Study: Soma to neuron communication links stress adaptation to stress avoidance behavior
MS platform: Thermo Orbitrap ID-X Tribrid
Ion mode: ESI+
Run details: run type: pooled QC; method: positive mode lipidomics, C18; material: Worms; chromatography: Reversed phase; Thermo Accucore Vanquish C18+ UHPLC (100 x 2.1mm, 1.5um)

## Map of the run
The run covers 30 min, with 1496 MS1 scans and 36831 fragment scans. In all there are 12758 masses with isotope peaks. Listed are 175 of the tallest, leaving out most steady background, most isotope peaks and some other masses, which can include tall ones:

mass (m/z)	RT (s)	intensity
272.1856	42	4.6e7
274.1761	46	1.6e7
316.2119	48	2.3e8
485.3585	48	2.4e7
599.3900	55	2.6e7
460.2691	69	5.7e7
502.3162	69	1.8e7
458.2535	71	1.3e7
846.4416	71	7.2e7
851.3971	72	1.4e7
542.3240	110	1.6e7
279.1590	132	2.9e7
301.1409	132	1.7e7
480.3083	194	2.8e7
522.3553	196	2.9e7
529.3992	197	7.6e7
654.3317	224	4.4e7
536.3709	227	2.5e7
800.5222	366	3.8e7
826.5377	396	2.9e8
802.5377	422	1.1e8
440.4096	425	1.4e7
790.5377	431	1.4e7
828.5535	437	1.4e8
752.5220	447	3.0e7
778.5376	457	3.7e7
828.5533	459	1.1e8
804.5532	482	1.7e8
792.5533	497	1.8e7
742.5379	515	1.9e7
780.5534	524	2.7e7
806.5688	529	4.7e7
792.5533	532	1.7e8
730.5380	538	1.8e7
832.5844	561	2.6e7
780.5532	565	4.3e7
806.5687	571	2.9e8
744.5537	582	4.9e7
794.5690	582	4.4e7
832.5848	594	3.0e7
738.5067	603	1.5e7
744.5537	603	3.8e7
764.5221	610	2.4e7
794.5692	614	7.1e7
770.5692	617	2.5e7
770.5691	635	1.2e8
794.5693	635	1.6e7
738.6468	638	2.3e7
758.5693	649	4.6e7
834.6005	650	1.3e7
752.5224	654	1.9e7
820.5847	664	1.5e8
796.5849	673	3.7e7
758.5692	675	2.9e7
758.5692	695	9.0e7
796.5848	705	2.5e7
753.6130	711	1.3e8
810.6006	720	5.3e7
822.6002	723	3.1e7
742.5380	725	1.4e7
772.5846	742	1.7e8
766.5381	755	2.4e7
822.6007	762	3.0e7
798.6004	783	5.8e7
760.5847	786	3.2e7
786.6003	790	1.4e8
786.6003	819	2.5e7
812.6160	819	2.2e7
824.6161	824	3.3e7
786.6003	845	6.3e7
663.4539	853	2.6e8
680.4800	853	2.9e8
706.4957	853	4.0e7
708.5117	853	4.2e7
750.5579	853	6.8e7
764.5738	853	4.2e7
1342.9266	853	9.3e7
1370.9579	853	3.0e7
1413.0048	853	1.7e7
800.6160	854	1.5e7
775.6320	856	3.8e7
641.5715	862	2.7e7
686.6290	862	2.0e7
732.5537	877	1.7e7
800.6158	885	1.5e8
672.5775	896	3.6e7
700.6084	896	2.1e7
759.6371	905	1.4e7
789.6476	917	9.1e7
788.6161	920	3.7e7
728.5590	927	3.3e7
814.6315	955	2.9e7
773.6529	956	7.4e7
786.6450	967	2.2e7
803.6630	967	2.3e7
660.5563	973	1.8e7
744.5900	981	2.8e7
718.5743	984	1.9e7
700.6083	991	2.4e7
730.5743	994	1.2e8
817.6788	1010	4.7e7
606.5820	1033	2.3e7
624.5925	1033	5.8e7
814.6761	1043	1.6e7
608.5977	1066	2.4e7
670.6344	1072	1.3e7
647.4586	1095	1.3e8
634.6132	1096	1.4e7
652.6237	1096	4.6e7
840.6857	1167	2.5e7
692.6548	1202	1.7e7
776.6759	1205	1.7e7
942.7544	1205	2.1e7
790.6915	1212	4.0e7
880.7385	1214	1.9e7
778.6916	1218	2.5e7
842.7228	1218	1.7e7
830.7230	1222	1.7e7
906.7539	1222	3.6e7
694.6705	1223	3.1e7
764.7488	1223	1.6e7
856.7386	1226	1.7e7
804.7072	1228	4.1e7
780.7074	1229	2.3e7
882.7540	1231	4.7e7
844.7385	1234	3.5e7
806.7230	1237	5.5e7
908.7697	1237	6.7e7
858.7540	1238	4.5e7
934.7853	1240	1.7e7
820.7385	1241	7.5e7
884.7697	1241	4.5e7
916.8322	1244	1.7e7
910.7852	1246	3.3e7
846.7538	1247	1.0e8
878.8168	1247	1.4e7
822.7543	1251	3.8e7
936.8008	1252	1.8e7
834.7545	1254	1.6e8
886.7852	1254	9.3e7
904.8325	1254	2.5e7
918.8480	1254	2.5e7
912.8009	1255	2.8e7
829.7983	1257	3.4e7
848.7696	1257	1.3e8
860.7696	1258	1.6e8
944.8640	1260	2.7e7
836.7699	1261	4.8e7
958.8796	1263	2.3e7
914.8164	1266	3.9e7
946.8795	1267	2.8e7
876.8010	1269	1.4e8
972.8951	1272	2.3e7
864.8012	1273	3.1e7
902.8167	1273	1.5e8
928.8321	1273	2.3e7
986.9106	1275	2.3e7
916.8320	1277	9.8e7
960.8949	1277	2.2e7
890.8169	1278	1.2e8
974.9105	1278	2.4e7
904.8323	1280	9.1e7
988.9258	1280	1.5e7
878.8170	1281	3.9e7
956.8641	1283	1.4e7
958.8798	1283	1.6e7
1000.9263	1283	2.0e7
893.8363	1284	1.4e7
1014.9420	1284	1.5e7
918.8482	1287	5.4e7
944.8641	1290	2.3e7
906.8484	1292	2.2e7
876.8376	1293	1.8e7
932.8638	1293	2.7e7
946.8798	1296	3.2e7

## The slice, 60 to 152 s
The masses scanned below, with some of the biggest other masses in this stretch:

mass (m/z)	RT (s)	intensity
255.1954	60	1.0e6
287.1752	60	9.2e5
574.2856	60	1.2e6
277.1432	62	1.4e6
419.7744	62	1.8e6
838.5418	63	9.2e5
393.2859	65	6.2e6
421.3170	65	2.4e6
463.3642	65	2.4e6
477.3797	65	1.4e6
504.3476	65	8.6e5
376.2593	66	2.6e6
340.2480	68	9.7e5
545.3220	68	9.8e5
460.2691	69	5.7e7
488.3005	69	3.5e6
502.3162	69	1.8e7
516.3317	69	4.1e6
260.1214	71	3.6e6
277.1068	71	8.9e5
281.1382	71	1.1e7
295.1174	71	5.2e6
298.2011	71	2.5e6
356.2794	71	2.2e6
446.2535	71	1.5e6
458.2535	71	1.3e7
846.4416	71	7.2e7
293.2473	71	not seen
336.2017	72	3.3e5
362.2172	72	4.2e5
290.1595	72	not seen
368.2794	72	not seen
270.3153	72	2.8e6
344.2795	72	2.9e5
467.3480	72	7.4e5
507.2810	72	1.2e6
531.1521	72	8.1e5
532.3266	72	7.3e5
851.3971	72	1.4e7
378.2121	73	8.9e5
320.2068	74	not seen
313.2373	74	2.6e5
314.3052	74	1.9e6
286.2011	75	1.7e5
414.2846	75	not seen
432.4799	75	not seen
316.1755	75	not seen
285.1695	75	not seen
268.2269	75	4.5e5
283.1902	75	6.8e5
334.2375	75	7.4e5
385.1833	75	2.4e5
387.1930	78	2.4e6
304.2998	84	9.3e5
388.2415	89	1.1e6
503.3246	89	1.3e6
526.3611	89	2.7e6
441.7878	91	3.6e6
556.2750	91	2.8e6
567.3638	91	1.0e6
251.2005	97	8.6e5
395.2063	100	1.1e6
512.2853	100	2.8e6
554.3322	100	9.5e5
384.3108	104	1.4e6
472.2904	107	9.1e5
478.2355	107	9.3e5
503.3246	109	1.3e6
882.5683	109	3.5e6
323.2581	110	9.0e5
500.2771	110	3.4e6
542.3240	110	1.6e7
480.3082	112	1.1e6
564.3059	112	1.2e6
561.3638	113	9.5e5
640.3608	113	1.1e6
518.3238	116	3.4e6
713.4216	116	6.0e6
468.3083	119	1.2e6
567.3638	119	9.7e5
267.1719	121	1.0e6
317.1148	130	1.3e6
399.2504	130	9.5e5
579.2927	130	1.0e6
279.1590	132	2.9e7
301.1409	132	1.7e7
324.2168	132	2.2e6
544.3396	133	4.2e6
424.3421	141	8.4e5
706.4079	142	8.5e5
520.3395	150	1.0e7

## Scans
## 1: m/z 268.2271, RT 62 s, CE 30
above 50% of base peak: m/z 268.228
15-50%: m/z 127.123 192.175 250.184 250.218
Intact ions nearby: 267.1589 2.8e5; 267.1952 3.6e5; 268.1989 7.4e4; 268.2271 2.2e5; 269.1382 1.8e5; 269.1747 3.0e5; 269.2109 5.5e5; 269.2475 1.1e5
Ion formula probably C16H30NO2+.

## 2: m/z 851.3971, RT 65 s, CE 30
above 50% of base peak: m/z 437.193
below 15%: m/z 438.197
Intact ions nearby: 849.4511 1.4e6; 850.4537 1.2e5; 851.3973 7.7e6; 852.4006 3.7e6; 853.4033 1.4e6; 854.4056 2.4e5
Ion formula probably C48H60NaO12+. Estimated probability 0.62.
Annotated peaks: 437.193 C24H30NaO6+

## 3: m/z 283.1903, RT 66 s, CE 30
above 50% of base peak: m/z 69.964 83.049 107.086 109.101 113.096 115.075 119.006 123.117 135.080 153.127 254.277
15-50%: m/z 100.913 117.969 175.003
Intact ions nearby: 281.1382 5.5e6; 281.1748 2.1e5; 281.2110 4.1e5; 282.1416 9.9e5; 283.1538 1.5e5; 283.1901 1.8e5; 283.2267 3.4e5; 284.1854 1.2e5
The ion is C16H27O4+. A better scan would help confirm this. Estimated probability 0.93. The spectrum may be mixed.
Annotated peaks: 153.127 C10H17O+; 135.080 C9H11O+; 123.117 C9H15+; 115.075 C6H11O2+; 113.096 C7H13O+; 109.101 C8H13+; 107.086 C8H11+; 83.049 C5H7O+

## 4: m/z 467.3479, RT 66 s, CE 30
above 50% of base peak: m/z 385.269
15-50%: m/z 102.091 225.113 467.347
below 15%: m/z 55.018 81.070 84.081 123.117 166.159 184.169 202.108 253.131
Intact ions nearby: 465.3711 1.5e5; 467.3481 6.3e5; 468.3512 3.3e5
Ion formula probably C26H47N2O5+. Another ion of the same compound would help confirm this. Estimated probability 0.80.
Annotated peaks: 467.347 C26H47N2O5+ precursor; 385.269 C20H37N2O5+ (C6H10 lost); 225.113 C12H17O4+; 202.108 C9H16NO4+; 166.159 C11H20N+; 102.091 C5H12NO+; 84.081 C5H10N+; 81.070 C6H9+; 55.018 C3H3O+

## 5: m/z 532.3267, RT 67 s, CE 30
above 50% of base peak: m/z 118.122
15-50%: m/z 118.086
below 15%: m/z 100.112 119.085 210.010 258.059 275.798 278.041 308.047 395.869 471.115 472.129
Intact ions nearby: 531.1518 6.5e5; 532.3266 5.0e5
Ion formula probably C30H46NO7+. Another ion of the same compound would help confirm this. Estimated probability 0.70.
Annotated peaks: 119.085 C9H11+; 118.122 C6H16NO+; 118.086 C5H12NO2+; 100.112 C6H14N+

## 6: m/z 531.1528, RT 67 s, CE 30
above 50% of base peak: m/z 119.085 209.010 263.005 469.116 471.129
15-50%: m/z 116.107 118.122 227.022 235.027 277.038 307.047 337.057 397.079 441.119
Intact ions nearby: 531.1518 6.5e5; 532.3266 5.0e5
Low-mass fragments fit 119.085 C9H11+, 118.122 C6H16NO+, 116.107 C6H14NO+. No confident formula. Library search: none.

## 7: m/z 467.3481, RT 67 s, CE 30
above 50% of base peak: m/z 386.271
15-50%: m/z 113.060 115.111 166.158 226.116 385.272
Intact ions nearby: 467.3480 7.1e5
Ion formula probably C26H47N2O5+. Another ion of the same compound would help confirm this.

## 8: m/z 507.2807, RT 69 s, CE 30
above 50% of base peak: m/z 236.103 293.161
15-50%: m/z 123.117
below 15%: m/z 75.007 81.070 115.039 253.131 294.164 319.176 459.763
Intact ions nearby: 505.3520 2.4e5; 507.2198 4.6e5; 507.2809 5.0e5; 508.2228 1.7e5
Low-mass fragments fit 123.117 C9H15+, 115.039 C5H7O3+. No confident formula. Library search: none.

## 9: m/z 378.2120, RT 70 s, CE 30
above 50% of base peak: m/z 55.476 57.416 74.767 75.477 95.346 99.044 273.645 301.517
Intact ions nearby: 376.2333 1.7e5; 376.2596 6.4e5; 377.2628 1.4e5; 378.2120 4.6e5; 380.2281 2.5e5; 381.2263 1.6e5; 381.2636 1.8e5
The ion is C17H32NO8+. A better scan would help confirm this. Much of the strong signal is not assigned to this ion.

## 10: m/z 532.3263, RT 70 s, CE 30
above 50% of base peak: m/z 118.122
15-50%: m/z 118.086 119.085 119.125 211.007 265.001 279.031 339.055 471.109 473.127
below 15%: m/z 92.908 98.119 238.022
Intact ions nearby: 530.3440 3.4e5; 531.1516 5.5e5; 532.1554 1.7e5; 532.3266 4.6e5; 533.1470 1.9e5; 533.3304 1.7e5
Low-mass fragments fit 119.085 C9H11+, 118.122 C6H16NO+, 118.086 C5H12NO2+. No confident formula. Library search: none.

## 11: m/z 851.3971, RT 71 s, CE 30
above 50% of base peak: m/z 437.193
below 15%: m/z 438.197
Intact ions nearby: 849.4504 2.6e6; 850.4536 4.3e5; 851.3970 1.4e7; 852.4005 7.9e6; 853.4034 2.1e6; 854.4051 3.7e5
Ion formula probably C48H60NaO12+. Estimated probability 0.62.
Annotated peaks: 437.193 C24H30NaO6+

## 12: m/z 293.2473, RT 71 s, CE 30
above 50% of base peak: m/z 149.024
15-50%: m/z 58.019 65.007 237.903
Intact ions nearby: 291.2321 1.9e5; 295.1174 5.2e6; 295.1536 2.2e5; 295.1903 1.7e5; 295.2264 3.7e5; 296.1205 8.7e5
Ion formula probably C19H33O2+. A better scan would help confirm this. Much of the strong signal is not assigned to this ion.

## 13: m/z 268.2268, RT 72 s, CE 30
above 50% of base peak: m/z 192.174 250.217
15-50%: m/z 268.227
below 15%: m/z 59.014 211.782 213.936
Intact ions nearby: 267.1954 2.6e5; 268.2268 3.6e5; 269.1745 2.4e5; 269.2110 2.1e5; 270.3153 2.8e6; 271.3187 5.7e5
The ion is C16H30NO2+. Estimated probability 0.91.
Annotated peaks: 268.227 C16H30NO2+ precursor; 250.217 C16H28NO+ (H2O lost); 192.174 C13H22N+ (C3H8O2 lost)

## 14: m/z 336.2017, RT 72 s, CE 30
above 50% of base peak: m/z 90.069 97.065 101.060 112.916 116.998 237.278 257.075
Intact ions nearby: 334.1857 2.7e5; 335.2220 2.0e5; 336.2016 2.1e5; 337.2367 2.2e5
The ion is C15H30NO7+. A better scan would help confirm this. Much of the strong signal is not assigned to this ion.

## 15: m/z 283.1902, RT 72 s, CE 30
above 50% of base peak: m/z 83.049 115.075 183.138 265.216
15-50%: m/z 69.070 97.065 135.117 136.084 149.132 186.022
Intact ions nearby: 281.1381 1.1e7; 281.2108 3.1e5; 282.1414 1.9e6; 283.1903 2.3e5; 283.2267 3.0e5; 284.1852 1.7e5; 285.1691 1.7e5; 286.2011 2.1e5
Ion formula probably C16H27O4+. Estimated probability 0.81. The spectrum may be mixed.
Annotated peaks: 183.138 C11H19O2+; 149.132 C11H17+; 135.117 C10H15+; 115.075 C6H11O2+; 97.065 C6H9O+; 83.049 C5H7O+; 69.070 C5H9+

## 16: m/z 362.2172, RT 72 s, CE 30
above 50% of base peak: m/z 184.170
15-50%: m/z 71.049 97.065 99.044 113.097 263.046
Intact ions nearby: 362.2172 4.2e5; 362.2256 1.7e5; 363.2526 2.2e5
Ion formula probably C17H32NO7+. A better scan would help confirm this. Estimated probability 0.84.
Annotated peaks: 184.170 C11H22NO+; 113.097 C7H13O+; 99.044 C5H7O2+; 97.065 C6H9O+; 71.049 C4H7O+

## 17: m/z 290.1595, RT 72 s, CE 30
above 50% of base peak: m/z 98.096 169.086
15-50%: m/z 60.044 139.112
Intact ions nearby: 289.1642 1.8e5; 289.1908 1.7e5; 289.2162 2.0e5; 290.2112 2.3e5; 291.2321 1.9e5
Ion formula probably C13H24NO6+. Estimated probability 0.64.
Annotated peaks: 169.086 C9H13O3+; 139.112 C9H15O+; 98.096 C6H12N+; 60.044 C2H6NO+
Ranked candidates for C13H23NO6 [M+H]+: diethyl 2-[(2S)-4-methyl-1-nitropentan-2-yl]propanedioate, CCOC(=O)C(C(=O)OCC)C(CC(C)C)C[N+](=O)[O-] 0.18; other 0.82

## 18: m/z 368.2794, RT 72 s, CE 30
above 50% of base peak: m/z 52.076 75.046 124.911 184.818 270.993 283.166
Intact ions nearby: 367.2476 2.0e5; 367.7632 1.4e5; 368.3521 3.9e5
Ion formula probably C21H38NO4+. Much of the strong signal is not assigned to this ion.

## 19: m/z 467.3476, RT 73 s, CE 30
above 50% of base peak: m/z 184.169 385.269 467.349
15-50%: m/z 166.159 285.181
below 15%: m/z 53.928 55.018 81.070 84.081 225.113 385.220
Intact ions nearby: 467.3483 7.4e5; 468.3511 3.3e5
Precursor ion composition C26H47N2O5+; no structure assigned.
Annotated peaks: 467.349 C26H47N2O5+ precursor; 385.269 C20H37N2O5+ (C6H10 lost); 285.181 C14H25N2O4+; 225.113 C12H17O4+; 184.169 C11H22NO+; 166.159 C11H20N+; 84.081 C5H10N+; 81.070 C6H9+; 55.018 C3H3O+

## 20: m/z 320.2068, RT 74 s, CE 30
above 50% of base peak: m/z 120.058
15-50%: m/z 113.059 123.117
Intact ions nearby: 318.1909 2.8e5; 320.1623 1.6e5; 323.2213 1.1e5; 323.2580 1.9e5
Ion formula probably C15H30NO6+. Estimated probability 0.53.
Annotated peaks: 123.117 C9H15+; 120.058 C8H8O+•; 113.059 C6H9O2+

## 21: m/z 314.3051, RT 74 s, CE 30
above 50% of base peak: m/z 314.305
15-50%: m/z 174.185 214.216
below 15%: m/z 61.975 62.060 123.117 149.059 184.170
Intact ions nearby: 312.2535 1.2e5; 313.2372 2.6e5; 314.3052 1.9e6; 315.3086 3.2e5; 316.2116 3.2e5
Ion C19H40NO2+, likely [M+H]+ of C19H39NO2; structure open. Estimated probability 0.97.
Annotated peaks: 314.305 C19H40NO2+ precursor; 214.216 C13H28NO+; 184.170 C11H22NO+; 174.185 C10H24NO+; 123.117 C9H15+; 62.060 C2H8NO+

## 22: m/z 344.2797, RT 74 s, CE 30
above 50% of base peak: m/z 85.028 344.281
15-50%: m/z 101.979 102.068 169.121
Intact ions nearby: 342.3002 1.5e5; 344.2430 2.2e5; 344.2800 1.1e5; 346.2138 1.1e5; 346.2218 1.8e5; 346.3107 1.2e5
Ion formula probably C19H38NO4+. Estimated probability 0.89. Class: Fatty Acyls. The spectrum may be mixed.
Annotated peaks: 344.281 C19H38NO4+ precursor; 169.121 C10H17O2+; 85.028 C4H5O2+

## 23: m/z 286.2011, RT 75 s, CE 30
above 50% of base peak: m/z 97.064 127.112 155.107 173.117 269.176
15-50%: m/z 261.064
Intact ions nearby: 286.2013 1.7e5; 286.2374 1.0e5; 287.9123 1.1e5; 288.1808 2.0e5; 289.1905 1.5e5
Ion C15H28NO4+, likely [M+NH4]+ of C15H24O4; structure open. Estimated probability 0.94.
Annotated peaks: 173.117 C9H17O3+; 155.107 C9H15O2+; 127.112 C8H15O+; 97.064 C6H9O+

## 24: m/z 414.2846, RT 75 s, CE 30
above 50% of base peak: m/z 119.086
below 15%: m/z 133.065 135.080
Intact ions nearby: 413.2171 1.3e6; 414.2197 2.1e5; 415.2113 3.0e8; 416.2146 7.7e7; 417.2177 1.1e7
Ion formula probably C22H40NO6+. Estimated probability 0.89.
Annotated peaks: 119.086 C9H11+

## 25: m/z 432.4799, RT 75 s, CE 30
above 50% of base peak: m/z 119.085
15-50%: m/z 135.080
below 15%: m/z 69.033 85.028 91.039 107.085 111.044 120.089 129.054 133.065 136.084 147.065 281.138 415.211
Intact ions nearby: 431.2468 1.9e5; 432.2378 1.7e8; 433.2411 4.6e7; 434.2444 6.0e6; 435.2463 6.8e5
Low-mass fragments fit 147.065 C6H11O4+, 135.080 C9H11O+, 129.054 C6H9O3+, 119.085 C9H11+. No confident formula. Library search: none.

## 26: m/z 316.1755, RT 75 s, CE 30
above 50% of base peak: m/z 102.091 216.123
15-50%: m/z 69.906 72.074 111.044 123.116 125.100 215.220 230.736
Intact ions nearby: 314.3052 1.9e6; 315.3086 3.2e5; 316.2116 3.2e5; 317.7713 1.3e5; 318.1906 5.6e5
The ion is C15H26NO6+. Estimated probability 0.94.
Annotated peaks: 216.123 C10H18NO4+; 123.116 C9H15+; 111.044 C6H7O2+; 102.091 C5H12NO+

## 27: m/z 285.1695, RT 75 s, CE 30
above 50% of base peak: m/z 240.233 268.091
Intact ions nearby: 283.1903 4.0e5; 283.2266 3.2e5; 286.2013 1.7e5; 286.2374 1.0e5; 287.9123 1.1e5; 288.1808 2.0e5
Ion formula probably C15H25O5+. Another ion of the same compound would help confirm this.

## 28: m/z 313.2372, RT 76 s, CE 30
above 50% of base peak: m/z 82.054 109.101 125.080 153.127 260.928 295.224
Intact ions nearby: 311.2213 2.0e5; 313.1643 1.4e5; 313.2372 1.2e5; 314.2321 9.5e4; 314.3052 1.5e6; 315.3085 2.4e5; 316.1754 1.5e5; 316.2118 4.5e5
Ion formula probably C18H33O4+. The spectrum may be mixed.

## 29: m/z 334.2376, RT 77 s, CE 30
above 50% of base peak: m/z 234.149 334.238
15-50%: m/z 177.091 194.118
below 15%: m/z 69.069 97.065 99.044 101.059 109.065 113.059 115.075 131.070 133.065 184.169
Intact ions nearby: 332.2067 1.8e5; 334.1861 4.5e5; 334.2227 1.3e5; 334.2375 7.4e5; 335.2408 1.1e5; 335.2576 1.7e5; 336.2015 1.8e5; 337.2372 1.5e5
Ion C20H32NO3+, likely [M+H]+ of C20H31NO3; structure open. Estimated probability 0.84.
Annotated peaks: 334.238 C20H32NO3+ precursor; 234.149 C14H20NO2+; 194.118 C11H16NO2+; 184.169 C11H22NO+; 177.091 C11H13O2+; 133.065 C9H9O+; 131.070 C6H11O3+; 115.075 C6H11O2+; 113.059 C6H9O2+; 109.065 C7H9O+; 101.059 C5H9O2+; 99.044 C5H7O2+; 97.065 C6H9O+; 69.069 C5H9+

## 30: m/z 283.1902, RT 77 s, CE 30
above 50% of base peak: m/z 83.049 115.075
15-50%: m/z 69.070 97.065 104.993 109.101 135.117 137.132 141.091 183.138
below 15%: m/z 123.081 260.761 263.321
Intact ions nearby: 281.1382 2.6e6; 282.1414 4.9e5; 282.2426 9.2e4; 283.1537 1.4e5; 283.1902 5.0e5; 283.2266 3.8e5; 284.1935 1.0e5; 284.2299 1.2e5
Ion formula probably C16H27O4+. Estimated probability 0.81. The spectrum may be mixed.
Annotated peaks: 183.138 C11H19O2+; 141.091 C8H13O2+; 137.132 C10H17+; 135.117 C10H15+; 123.081 C8H11O+; 115.075 C6H11O2+; 109.101 C8H13+; 97.065 C6H9O+; 83.049 C5H7O+; 69.070 C5H9+

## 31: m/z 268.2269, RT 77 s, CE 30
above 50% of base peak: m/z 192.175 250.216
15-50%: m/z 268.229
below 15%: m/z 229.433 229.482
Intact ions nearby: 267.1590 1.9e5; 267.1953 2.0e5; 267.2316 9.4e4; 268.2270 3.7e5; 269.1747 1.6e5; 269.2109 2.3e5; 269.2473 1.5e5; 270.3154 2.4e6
The ion is C16H30NO2+. Estimated probability 0.99.
Annotated peaks: 268.229 C16H30NO2+ precursor; 250.216 C16H28NO+ (H2O lost); 192.175 C13H22N+ (C3H8O2 lost)

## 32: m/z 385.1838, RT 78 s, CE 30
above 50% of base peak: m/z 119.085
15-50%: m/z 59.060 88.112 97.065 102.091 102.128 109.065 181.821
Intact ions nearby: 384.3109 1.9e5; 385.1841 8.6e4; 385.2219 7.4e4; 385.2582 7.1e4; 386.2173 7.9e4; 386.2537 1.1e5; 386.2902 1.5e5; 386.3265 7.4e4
Low-mass fragments fit 119.085 C9H11+, 109.065 C7H9O+, 102.128 C6H16N+, 102.091 C5H12NO+, 97.065 C6H9O+, 88.112 C5H14N+, 59.060 C2H7N2+. No confident formula. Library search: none. The spectrum may be mixed.

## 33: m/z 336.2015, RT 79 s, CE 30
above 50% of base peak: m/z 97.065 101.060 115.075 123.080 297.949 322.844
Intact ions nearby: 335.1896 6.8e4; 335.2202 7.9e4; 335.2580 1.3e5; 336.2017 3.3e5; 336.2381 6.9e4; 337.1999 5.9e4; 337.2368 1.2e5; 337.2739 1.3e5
The ion is C15H30NO7+. Estimated probability 0.92.
Annotated peaks: 123.080 C8H11O+; 115.075 C6H11O2+; 101.060 C5H9O2+; 97.065 C6H9O+

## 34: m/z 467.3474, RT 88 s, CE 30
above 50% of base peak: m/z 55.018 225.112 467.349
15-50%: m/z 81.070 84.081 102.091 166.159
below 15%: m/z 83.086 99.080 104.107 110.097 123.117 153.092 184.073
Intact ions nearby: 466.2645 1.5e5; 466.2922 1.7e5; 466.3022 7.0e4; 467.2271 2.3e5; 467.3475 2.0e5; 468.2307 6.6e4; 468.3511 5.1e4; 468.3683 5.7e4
The ion is C26H47N2O5+. Another ion of the same compound would help confirm this. Estimated probability 0.92.
Annotated peaks: 467.349 C26H47N2O5+ precursor; 225.112 C12H17O4+; 166.159 C11H20N+; 123.117 C9H15+; 110.097 C7H12N+; 104.107 C5H14NO+; 102.091 C5H12NO+; 99.080 C6H11O+; 84.081 C5H10N+; 83.086 C6H11+; 81.070 C6H9+; 55.018 C3H3O+

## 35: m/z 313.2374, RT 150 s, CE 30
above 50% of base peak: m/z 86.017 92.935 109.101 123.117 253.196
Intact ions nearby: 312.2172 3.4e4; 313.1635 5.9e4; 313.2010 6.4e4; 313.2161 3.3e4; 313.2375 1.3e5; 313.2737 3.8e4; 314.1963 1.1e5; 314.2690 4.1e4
The ion is C18H33O4+. Much of the strong signal is not assigned to this ion. The spectrum may be mixed.

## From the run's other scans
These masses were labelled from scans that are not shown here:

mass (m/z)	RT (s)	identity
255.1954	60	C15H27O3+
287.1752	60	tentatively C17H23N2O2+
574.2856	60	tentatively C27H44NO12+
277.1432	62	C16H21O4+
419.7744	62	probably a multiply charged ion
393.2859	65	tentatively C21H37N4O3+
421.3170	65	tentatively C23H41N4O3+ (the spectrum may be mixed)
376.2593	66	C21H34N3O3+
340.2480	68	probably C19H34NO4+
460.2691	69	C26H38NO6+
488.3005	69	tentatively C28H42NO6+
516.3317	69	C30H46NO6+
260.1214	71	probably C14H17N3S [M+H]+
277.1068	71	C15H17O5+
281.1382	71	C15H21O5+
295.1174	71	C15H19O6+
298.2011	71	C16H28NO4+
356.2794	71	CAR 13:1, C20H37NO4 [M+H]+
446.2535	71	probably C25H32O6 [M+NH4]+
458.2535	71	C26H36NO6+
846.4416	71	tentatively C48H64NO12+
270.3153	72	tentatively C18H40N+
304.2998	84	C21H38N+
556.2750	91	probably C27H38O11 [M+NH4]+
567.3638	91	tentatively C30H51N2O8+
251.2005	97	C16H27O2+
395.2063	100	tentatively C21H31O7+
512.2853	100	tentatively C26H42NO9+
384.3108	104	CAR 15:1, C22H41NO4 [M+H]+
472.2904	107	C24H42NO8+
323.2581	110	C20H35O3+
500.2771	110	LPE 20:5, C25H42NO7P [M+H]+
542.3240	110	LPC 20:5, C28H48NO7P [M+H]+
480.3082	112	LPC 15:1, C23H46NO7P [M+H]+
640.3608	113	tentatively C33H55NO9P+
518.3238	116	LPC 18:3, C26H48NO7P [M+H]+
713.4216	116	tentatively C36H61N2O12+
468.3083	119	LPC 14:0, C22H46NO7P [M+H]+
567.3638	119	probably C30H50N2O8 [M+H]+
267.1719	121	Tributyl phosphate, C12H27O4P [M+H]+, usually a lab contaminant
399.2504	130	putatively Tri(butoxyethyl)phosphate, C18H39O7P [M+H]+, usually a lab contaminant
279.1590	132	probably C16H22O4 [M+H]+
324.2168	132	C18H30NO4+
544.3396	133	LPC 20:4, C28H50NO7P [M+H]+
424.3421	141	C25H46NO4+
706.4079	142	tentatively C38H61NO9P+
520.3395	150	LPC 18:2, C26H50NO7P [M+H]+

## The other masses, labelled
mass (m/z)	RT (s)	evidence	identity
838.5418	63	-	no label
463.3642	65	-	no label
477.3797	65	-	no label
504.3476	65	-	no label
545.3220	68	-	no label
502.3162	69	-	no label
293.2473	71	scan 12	tentatively C19H33O2+ (the spectrum may be mixed) (not in the survey scan, so doubtful)
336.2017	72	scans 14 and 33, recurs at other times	probably C15H30NO7+ (the spectrum may be mixed) (perhaps background, or a peak's tail)
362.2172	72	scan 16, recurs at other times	tentatively C17H32NO7+ (perhaps background, or a peak's tail)
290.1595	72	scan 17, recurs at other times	tentatively C13H24NO6+ (not in the survey scan, so doubtful) (perhaps background, or a peak's tail)
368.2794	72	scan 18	tentatively C21H38NO4+ (the spectrum may be mixed) (not in the survey scan, so doubtful)
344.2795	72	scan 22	tentatively C19H38NO4+ (the spectrum may be mixed)
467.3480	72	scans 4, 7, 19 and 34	tentatively C26H47N2O5+
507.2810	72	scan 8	no label
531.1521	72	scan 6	no label
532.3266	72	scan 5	tentatively C30H46NO7+
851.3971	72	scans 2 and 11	tentatively C48H60NaO12+
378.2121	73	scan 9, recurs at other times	probably C17H32NO8+ (the spectrum may be mixed) (perhaps background, or a peak's tail)
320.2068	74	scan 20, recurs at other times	tentatively C15H30NO6+ (not in the survey scan, so doubtful) (perhaps background, or a peak's tail)
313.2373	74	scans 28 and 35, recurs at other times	tentatively C18H33O4+ (the spectrum may be mixed) (perhaps background, or a peak's tail)
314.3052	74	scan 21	probably C19H39NO2 [M+H]+
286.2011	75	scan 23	probably C15H24O4 [M+NH4]+
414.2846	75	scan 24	tentatively C22H40NO6+ (not in the survey scan, so doubtful)
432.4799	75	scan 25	no label
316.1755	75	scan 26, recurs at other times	C15H26NO6+ (not in the survey scan, so doubtful) (perhaps background, or a peak's tail)
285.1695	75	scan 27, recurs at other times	tentatively C15H25O5+ (not in the survey scan, so doubtful) (perhaps background, or a peak's tail)
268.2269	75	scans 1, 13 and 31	tentatively C16H30NO2+
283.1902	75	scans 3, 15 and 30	probably C16H27O4+ (the spectrum may be mixed)
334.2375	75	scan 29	probably C20H31NO3 [M+H]+
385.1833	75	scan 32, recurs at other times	no label (perhaps background, or a peak's tail)
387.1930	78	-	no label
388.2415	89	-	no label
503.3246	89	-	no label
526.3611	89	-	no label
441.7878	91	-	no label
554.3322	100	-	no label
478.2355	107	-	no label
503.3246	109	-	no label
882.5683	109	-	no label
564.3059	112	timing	probably [M+Na]+ of the molecule that gives 542.3240 (LPC 20:5)
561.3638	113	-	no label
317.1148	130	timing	probably [M+K]+ of the molecule that gives 279.1590 (C16H22O4)
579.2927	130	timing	probably [2M+Na]+ of the molecule that gives 279.1590 (C16H22O4)
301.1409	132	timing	probably [M+Na]+ of the molecule that gives 279.1590 (C16H22O4)

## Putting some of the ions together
- At 110 s, 2 masses probably come from one molecule, LPC 20:5 (C28H48NO7P): 542.3240 [M+H]+ and 564.3059 [M+Na]+.
- At 132 s, 4 masses probably come from one molecule, C16H22O4: 279.1590 [M+H]+, 301.1409 [M+Na]+, 317.1148 [M+K]+ and 579.2927 [2M+Na]+.